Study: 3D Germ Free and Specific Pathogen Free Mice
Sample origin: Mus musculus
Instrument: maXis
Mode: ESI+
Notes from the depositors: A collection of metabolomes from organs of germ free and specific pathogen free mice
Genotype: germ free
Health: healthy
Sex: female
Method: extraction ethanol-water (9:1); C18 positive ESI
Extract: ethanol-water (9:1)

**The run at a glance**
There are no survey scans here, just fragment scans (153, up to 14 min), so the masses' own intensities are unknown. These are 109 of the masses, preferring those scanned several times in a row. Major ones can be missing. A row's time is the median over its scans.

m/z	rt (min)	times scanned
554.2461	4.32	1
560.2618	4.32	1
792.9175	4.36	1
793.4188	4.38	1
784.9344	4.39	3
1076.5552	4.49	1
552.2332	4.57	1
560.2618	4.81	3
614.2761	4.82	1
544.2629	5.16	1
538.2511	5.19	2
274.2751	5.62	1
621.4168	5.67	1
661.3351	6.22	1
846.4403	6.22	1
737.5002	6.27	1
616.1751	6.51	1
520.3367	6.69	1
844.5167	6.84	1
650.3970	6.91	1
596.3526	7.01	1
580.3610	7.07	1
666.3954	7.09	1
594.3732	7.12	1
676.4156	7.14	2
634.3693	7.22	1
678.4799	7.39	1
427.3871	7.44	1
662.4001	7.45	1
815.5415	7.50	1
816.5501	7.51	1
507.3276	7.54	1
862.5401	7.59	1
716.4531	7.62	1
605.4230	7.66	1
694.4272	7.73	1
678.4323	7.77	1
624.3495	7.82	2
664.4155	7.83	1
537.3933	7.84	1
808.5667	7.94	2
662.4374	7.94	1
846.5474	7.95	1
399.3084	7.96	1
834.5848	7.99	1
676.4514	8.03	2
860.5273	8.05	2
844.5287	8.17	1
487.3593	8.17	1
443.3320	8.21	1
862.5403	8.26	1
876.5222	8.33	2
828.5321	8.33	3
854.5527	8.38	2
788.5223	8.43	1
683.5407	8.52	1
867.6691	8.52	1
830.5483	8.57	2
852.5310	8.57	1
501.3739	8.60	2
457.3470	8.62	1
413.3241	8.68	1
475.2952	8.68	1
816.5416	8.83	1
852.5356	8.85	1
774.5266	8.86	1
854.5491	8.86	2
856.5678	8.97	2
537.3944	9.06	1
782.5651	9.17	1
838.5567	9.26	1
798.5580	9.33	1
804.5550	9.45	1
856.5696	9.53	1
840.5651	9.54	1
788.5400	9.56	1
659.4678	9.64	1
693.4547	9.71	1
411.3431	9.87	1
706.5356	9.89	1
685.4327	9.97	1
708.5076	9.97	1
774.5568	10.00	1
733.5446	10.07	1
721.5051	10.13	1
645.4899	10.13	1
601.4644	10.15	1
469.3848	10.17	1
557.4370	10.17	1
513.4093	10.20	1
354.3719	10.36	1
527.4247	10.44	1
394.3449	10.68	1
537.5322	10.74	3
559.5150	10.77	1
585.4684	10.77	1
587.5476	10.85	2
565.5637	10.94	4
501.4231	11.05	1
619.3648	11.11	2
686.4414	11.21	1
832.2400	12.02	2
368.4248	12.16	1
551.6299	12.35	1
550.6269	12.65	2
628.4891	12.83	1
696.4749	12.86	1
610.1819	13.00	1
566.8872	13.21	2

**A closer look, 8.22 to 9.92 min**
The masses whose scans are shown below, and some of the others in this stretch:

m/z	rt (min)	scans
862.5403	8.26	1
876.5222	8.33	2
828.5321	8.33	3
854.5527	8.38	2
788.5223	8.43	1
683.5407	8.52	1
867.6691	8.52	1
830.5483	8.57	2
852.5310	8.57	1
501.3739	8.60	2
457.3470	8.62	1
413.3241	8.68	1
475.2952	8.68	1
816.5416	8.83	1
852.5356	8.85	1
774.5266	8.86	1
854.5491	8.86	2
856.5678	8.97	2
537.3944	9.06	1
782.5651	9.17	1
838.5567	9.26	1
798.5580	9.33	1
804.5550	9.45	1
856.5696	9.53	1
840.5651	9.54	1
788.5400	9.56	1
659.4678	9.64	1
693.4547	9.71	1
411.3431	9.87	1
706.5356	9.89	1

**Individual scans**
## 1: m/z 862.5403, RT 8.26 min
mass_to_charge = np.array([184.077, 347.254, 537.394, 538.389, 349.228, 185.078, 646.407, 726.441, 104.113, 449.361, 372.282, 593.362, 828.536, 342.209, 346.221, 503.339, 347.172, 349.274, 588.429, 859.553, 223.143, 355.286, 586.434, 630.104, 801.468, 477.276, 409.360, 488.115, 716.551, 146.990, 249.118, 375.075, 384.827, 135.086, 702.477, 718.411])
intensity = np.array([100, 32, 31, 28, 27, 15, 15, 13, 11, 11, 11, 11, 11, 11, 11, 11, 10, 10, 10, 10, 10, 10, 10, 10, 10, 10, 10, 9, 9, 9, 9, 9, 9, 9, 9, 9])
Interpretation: Tentative composition C44H81NO13P+. This scan alone may not settle the call. (p = 0.80).
Assigned peaks: m/z 346.221 C17H32NO6+; m/z 349.274 C22H37O3+; m/z 355.286 C21H39O4+; m/z 449.361 C28H49O4+; m/z 503.339 C30H47O6+; m/z 537.394 C28H58O7P+; m/z 538.389 C27H57NO7P+; m/z 586.434 C32H60NO8+; m/z 593.362 C26H58O12P+; m/z 646.407 C33H61NO9P+

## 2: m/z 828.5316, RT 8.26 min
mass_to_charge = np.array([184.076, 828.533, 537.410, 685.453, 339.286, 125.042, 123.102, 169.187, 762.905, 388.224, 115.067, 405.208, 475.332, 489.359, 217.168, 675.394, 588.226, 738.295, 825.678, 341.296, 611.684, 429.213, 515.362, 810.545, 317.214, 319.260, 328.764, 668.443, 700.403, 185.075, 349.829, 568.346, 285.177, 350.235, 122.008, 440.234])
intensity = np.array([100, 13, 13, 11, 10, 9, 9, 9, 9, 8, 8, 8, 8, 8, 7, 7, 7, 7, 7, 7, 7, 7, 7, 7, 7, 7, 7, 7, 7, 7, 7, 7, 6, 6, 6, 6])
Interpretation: Tentative composition C44H79NO11P+. This scan alone may not settle the call. (p = 0.82).
Assigned peaks: m/z 122.008 C2H4NO5+; m/z 350.235 C20H32NO4+; m/z 388.224 C19H35NO5P+; m/z 405.208 C26H29O4+; m/z 440.234 C26H35NO3P+; m/z 475.332 C29H48O3P+; m/z 489.359 C30H49O5+; m/z 515.362 C32H52O3P+; m/z 828.533 C44H79NO11P+ (precursor)
Candidates for C44H78NO11P [M+H]+, with the chance of each: CCCCCC=CCC1C(=CC2OC2CCCC(=O)OC(COC(=O)CCCCCCCCCCCCCCC)COP(=O)([O-])OCC[N+](C)(C)C)C(=O)CC1O: 27%; not listed: 73%

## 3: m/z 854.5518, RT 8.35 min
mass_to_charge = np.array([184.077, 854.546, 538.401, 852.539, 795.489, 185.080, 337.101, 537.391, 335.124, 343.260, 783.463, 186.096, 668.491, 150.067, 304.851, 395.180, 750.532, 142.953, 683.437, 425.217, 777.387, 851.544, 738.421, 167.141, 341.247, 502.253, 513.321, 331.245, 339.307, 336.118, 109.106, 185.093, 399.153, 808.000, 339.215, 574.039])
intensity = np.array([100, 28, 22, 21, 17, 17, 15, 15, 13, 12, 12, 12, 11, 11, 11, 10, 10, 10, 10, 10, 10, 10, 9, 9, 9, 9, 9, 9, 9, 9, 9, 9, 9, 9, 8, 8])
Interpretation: Tentative composition C46H81NO11P+. (p = 0.64).
Assigned peaks: m/z 142.953 C4O4P+; m/z 185.093 C6H18O4P+; m/z 335.124 C14H24O7P+; m/z 339.215 C19H31O5+; m/z 395.180 C31H23+; m/z 425.217 C22H33O8+; m/z 538.401 C31H57NO4P+

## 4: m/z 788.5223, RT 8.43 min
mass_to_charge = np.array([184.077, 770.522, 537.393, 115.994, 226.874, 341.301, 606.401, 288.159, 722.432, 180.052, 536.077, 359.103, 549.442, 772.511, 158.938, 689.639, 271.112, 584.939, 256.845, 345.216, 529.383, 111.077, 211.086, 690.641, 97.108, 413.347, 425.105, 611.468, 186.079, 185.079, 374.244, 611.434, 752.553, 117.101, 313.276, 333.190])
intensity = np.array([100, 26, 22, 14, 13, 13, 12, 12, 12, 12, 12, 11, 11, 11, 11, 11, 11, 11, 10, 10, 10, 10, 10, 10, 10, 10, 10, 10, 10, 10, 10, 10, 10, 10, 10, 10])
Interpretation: Tentative composition C45H75NO8P+.

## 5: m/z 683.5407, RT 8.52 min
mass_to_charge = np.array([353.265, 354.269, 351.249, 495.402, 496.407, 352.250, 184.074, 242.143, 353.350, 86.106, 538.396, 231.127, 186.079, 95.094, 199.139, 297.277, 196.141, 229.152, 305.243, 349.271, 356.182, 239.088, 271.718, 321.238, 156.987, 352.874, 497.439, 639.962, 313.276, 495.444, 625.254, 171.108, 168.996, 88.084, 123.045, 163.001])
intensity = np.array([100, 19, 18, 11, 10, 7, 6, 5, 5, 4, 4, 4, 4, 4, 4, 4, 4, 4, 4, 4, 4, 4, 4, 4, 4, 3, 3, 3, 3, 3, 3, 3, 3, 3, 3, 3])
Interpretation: Ion formula C38H76NaO8+; adduct and structure open. This scan alone may not settle the call. (p = 0.95).
Assigned peaks: m/z 351.249 C19H36NaO4+; m/z 353.265 C19H38NaO4+; m/z 495.402 C28H56NaO5+

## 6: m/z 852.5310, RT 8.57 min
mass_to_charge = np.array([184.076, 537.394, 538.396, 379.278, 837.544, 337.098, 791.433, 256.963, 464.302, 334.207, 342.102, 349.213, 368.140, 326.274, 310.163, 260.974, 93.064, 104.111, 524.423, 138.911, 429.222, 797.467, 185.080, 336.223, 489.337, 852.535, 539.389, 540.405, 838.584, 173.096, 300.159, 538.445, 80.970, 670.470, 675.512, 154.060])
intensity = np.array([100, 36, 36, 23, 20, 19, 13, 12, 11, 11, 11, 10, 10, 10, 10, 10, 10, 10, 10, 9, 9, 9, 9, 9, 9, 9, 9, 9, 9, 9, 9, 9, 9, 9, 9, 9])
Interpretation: Tentative composition C44H80NNaO11P+. Another ion of the same compound would help confirm this. (p = 0.62).
Assigned peaks: m/z 173.096 C12H13O+; m/z 300.159 C18H22NO3+; m/z 310.163 C14H25NNaO5+; m/z 429.222 C32H29O+; m/z 852.535 C44H80NNaO11P+ (precursor)

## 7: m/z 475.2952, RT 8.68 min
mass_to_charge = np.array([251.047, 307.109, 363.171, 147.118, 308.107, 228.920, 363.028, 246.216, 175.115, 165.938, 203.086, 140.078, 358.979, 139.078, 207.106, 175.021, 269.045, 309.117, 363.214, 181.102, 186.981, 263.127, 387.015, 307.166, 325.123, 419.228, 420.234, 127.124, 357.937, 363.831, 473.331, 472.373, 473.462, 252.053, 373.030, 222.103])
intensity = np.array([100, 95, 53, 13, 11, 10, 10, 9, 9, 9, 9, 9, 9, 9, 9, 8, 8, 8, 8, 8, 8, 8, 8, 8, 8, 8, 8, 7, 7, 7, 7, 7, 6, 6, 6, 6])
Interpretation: Tentative composition C28H44O4P+. (p = 0.81). Likely class: Organic phosphoric acids and derivatives.
Assigned peaks: m/z 181.102 C14H13+; m/z 203.086 C16H11+; m/z 251.047 C12H12O4P+; m/z 307.109 C16H20O4P+; m/z 363.171 C20H28O4P+
Candidates for C28H43O4P [M+H]+, with the chance of each: CC(C)(C)CC(C)(C)c1ccc(OP(=O)(O)Oc2ccc(C(C)(C)CC(C)(C)C)cc2)cc1: 20%; bis(4-tert-butylphenyl) 2-ethylhexyl phosphate, CCCCC(CC)COP(=O)(Oc1ccc(C(C)(C)C)cc1)Oc1ccc(C(C)(C)C)cc1: 8%; bis(2,4-ditert-butylphenyl) hydrogen phosphate, CC(C)(C)c1ccc(OP(=O)(O)Oc2ccc(C(C)(C)C)cc2C(C)(C)C)c(C(C)(C)C)c1: 6%; not listed: 66%

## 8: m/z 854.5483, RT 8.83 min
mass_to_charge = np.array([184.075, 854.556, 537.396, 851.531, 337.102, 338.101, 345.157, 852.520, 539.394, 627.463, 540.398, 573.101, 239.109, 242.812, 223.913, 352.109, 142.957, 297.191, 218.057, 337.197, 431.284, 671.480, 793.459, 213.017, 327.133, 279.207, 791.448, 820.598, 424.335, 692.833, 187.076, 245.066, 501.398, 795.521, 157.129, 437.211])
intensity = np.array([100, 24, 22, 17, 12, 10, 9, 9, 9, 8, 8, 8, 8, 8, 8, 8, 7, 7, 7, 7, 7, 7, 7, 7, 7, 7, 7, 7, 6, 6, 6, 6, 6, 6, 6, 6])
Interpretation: Tentative composition C46H81NO11P+. This scan alone may not settle the call. (p = 0.72).
Assigned peaks: m/z 187.076 C12H11O2+; m/z 218.057 C8H13NO4P+; m/z 245.066 C10H13O7+; m/z 279.207 C14H32O3P+; m/z 297.191 C13H29O7+; m/z 352.109 C20H19NO3P+; m/z 537.396 C35H53O4+; m/z 539.394 C31H55O7+; m/z 671.480 C41H68O5P+; m/z 795.521 C44H76O10P+ loss of C2H5NO; m/z 854.556 C46H81NO11P+ (precursor)

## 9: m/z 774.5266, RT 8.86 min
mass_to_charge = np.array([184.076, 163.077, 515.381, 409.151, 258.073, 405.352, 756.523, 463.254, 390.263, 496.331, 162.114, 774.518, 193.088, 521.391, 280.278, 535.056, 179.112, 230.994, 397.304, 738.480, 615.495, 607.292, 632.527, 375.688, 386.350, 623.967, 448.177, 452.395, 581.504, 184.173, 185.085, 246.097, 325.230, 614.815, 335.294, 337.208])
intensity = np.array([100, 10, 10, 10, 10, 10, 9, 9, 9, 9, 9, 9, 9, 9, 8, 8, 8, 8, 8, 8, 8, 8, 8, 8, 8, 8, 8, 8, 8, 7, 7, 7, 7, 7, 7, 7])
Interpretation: Likely the lipid PS 35:2 (C41H76NO10P, [M+H]+). (p = 0.74).
Assigned peaks: m/z 246.097 C10H16NO6+; m/z 258.073 C7H17NO7P+; m/z 335.294 C22H39O2+; m/z 390.263 C23H36NO4+; m/z 405.352 C30H45+; m/z 581.504 C36H70O3P+; m/z 615.495 C39H67O5+; m/z 632.527 C39H70NO5+

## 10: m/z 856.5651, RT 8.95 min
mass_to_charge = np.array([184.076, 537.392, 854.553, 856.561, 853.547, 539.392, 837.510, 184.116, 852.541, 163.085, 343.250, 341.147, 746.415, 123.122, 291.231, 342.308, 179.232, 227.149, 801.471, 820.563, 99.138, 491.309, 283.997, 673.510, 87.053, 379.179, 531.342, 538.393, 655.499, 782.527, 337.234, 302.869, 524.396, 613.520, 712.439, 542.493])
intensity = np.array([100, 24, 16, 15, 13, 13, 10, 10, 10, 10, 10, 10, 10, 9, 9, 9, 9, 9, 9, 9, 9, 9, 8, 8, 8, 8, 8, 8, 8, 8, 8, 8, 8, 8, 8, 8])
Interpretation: Tentatively the lipid PC 38:5;O3 (C46H82NO11P, [M+H]+). This scan alone may not settle the call. (p = 0.70).
Assigned peaks: m/z 283.997 C10H7NO7P+; m/z 291.231 C19H31O2+; m/z 524.396 C30H54NO6+; m/z 531.342 C28H52O7P+; m/z 537.392 C28H58O7P+; m/z 539.392 C31H55O7+; m/z 542.493 C36H64NO2+; m/z 613.520 C40H69O4+; m/z 856.561 C46H83NO11P+ (precursor)

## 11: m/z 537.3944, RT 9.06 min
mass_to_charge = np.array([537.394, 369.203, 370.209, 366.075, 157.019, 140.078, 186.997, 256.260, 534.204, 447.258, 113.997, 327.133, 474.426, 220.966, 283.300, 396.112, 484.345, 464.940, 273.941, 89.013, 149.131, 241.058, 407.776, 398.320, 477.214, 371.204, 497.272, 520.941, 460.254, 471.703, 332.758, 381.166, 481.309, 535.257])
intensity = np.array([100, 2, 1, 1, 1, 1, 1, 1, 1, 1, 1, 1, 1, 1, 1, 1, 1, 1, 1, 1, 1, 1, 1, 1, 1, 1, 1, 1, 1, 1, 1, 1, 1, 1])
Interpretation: Tentative composition C35H53O4+. This scan alone may not settle the call.

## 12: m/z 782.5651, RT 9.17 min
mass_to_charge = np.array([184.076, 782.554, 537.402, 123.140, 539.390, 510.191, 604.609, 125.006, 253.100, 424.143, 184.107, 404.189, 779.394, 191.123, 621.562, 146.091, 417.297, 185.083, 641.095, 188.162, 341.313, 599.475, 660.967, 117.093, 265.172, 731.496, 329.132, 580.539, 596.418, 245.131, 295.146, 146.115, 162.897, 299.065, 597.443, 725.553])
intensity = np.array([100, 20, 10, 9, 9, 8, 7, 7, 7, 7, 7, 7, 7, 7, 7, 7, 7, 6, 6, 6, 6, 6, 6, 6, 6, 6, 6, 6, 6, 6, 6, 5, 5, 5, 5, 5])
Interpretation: Likely the lipid PC 36:4 (C44H80NO8P, [M+H]+). (p = 0.72).
Assigned peaks: m/z 295.146 C16H24O3P+

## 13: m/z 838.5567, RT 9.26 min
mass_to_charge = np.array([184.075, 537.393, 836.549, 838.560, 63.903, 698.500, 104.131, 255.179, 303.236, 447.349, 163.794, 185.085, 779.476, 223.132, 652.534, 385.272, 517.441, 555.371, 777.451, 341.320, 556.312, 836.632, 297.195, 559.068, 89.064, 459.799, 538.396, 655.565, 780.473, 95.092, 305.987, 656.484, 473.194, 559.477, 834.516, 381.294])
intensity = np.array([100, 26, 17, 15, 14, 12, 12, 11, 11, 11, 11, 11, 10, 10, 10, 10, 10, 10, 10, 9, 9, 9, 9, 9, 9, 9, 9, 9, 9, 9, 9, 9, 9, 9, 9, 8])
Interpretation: Tentative composition C46H81NO10P+. (p = 0.81). Likely class: Glycerophospholipids.
Assigned peaks: m/z 223.132 C13H19O3+; m/z 341.320 C25H41+; m/z 447.349 C28H47O4+; m/z 473.194 C22H34O9P+; m/z 555.371 C34H51O6+; m/z 655.565 C43H75O4+; m/z 838.560 C46H81NO10P+ (precursor)

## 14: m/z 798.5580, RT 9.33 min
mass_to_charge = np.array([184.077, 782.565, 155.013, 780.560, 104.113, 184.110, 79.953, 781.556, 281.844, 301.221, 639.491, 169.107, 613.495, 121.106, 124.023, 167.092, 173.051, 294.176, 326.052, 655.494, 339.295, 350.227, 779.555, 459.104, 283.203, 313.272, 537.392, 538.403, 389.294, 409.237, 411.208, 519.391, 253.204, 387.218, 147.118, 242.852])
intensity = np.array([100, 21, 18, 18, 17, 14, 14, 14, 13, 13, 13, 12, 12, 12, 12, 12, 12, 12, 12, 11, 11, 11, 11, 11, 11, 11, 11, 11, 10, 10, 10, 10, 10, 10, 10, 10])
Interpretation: Tentative composition C44H81NO9P+. This scan alone may not settle the call.

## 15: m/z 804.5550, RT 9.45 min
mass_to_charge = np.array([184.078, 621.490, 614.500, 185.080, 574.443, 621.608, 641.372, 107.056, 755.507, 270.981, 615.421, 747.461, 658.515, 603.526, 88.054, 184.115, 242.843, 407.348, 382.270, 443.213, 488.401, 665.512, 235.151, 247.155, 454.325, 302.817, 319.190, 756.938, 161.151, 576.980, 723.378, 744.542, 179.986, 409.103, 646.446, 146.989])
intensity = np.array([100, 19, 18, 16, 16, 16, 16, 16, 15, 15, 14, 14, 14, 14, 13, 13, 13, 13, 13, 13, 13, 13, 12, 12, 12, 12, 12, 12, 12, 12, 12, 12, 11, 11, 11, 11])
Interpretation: Tentative composition C46H79NO8P+. This scan alone may not settle the call.

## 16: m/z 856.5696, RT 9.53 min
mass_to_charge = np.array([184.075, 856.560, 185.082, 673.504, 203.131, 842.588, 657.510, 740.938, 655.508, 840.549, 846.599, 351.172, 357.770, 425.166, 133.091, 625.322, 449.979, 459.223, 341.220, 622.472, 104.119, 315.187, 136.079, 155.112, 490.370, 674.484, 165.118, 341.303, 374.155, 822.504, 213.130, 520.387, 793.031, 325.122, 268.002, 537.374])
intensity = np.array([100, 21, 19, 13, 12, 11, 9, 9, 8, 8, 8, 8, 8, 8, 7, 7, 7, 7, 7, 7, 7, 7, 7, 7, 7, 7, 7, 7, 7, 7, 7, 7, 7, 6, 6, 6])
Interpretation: Tentative composition C46H83NO11P+. (p = 0.76).
Assigned peaks: m/z 203.131 C13H17NO+•; m/z 325.122 C23H17O2+; m/z 341.303 C21H41O3+; m/z 856.560 C46H83NO11P+ (precursor)

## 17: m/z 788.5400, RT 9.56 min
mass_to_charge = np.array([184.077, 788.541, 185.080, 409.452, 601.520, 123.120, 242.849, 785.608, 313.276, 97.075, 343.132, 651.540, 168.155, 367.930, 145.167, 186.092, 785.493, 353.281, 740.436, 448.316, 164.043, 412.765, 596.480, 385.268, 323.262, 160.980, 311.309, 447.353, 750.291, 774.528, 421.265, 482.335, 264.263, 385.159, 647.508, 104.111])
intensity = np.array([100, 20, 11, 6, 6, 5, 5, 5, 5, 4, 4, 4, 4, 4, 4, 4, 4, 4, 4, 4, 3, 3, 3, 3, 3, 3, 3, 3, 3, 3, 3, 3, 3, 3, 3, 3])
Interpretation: Ion C42H79NO10P+, likely [M+H]+ of C42H78NO10P; structure open. (p = 0.73). Likely class: Glycerophospholipids.
Assigned peaks: m/z 601.520 C39H69O4+; m/z 788.541 C42H79NO10P+ (precursor)

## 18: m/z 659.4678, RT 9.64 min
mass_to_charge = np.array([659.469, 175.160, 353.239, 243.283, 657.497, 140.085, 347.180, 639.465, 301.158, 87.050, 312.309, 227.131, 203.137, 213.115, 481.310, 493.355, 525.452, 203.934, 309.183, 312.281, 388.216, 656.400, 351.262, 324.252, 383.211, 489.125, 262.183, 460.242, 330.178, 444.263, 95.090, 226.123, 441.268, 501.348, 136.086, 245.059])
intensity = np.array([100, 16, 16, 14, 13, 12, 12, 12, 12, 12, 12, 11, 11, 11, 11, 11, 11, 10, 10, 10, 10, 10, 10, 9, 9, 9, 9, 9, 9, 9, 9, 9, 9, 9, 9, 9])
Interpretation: Tentative composition C34H68NaO10+. Another ion of the same compound would help confirm this. Some main peaks are unassigned, so the spectrum may be mixed.

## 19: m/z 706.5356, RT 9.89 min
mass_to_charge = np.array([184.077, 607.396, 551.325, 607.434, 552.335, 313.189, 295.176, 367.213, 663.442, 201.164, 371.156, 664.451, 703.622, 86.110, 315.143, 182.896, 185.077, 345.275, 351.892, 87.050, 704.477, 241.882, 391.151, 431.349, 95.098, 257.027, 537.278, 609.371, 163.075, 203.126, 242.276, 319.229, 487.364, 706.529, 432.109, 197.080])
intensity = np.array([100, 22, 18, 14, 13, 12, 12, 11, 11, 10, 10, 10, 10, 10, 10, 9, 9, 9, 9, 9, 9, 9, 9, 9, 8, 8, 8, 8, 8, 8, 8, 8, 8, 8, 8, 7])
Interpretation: Likely the lipid PC 30:0 (C38H76NO8P, [M+H]+). (p = 0.74).
Assigned peaks: m/z 163.075 C10H11O2+; m/z 197.080 C10H13O4+; m/z 201.164 C15H21+; m/z 313.189 C16H27NO5+•; m/z 319.229 C20H31O3+; m/z 607.434 C32H64O8P+ loss of C6H13N

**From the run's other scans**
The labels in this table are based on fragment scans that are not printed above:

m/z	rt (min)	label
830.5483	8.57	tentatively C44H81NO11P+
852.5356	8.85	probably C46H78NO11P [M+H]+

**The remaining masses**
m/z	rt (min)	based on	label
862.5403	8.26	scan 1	tentatively C44H81NO13P+
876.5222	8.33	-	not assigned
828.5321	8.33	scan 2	tentatively C44H79NO11P+
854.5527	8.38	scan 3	tentatively C46H81NO11P+
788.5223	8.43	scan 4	tentatively C45H75NO8P+
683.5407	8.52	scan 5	probably C38H76NaO8+
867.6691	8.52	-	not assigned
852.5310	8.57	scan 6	tentatively C44H80NNaO11P+
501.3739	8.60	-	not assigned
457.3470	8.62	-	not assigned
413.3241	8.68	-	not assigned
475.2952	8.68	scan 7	tentatively C28H44O4P+
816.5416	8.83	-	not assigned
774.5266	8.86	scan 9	likely PS 35:2, C41H76NO10P [M+H]+
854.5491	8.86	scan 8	tentatively C46H81NO11P+
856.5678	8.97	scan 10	tentatively PC 38:5;O3, C46H82NO11P [M+H]+
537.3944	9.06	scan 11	tentatively C35H53O4+
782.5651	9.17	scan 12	likely PC 36:4, C44H80NO8P [M+H]+
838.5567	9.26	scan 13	tentatively C46H81NO10P+
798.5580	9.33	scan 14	tentatively C44H81NO9P+
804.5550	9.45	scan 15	tentatively C46H79NO8P+
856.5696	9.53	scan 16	tentatively C46H83NO11P+
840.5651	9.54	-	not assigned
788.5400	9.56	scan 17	probably C42H78NO10P [M+H]+
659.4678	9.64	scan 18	tentatively C34H68NaO10+ (the spectrum may be mixed)
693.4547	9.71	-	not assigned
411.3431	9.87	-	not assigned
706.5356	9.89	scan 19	likely PC 30:0, C38H76NO8P [M+H]+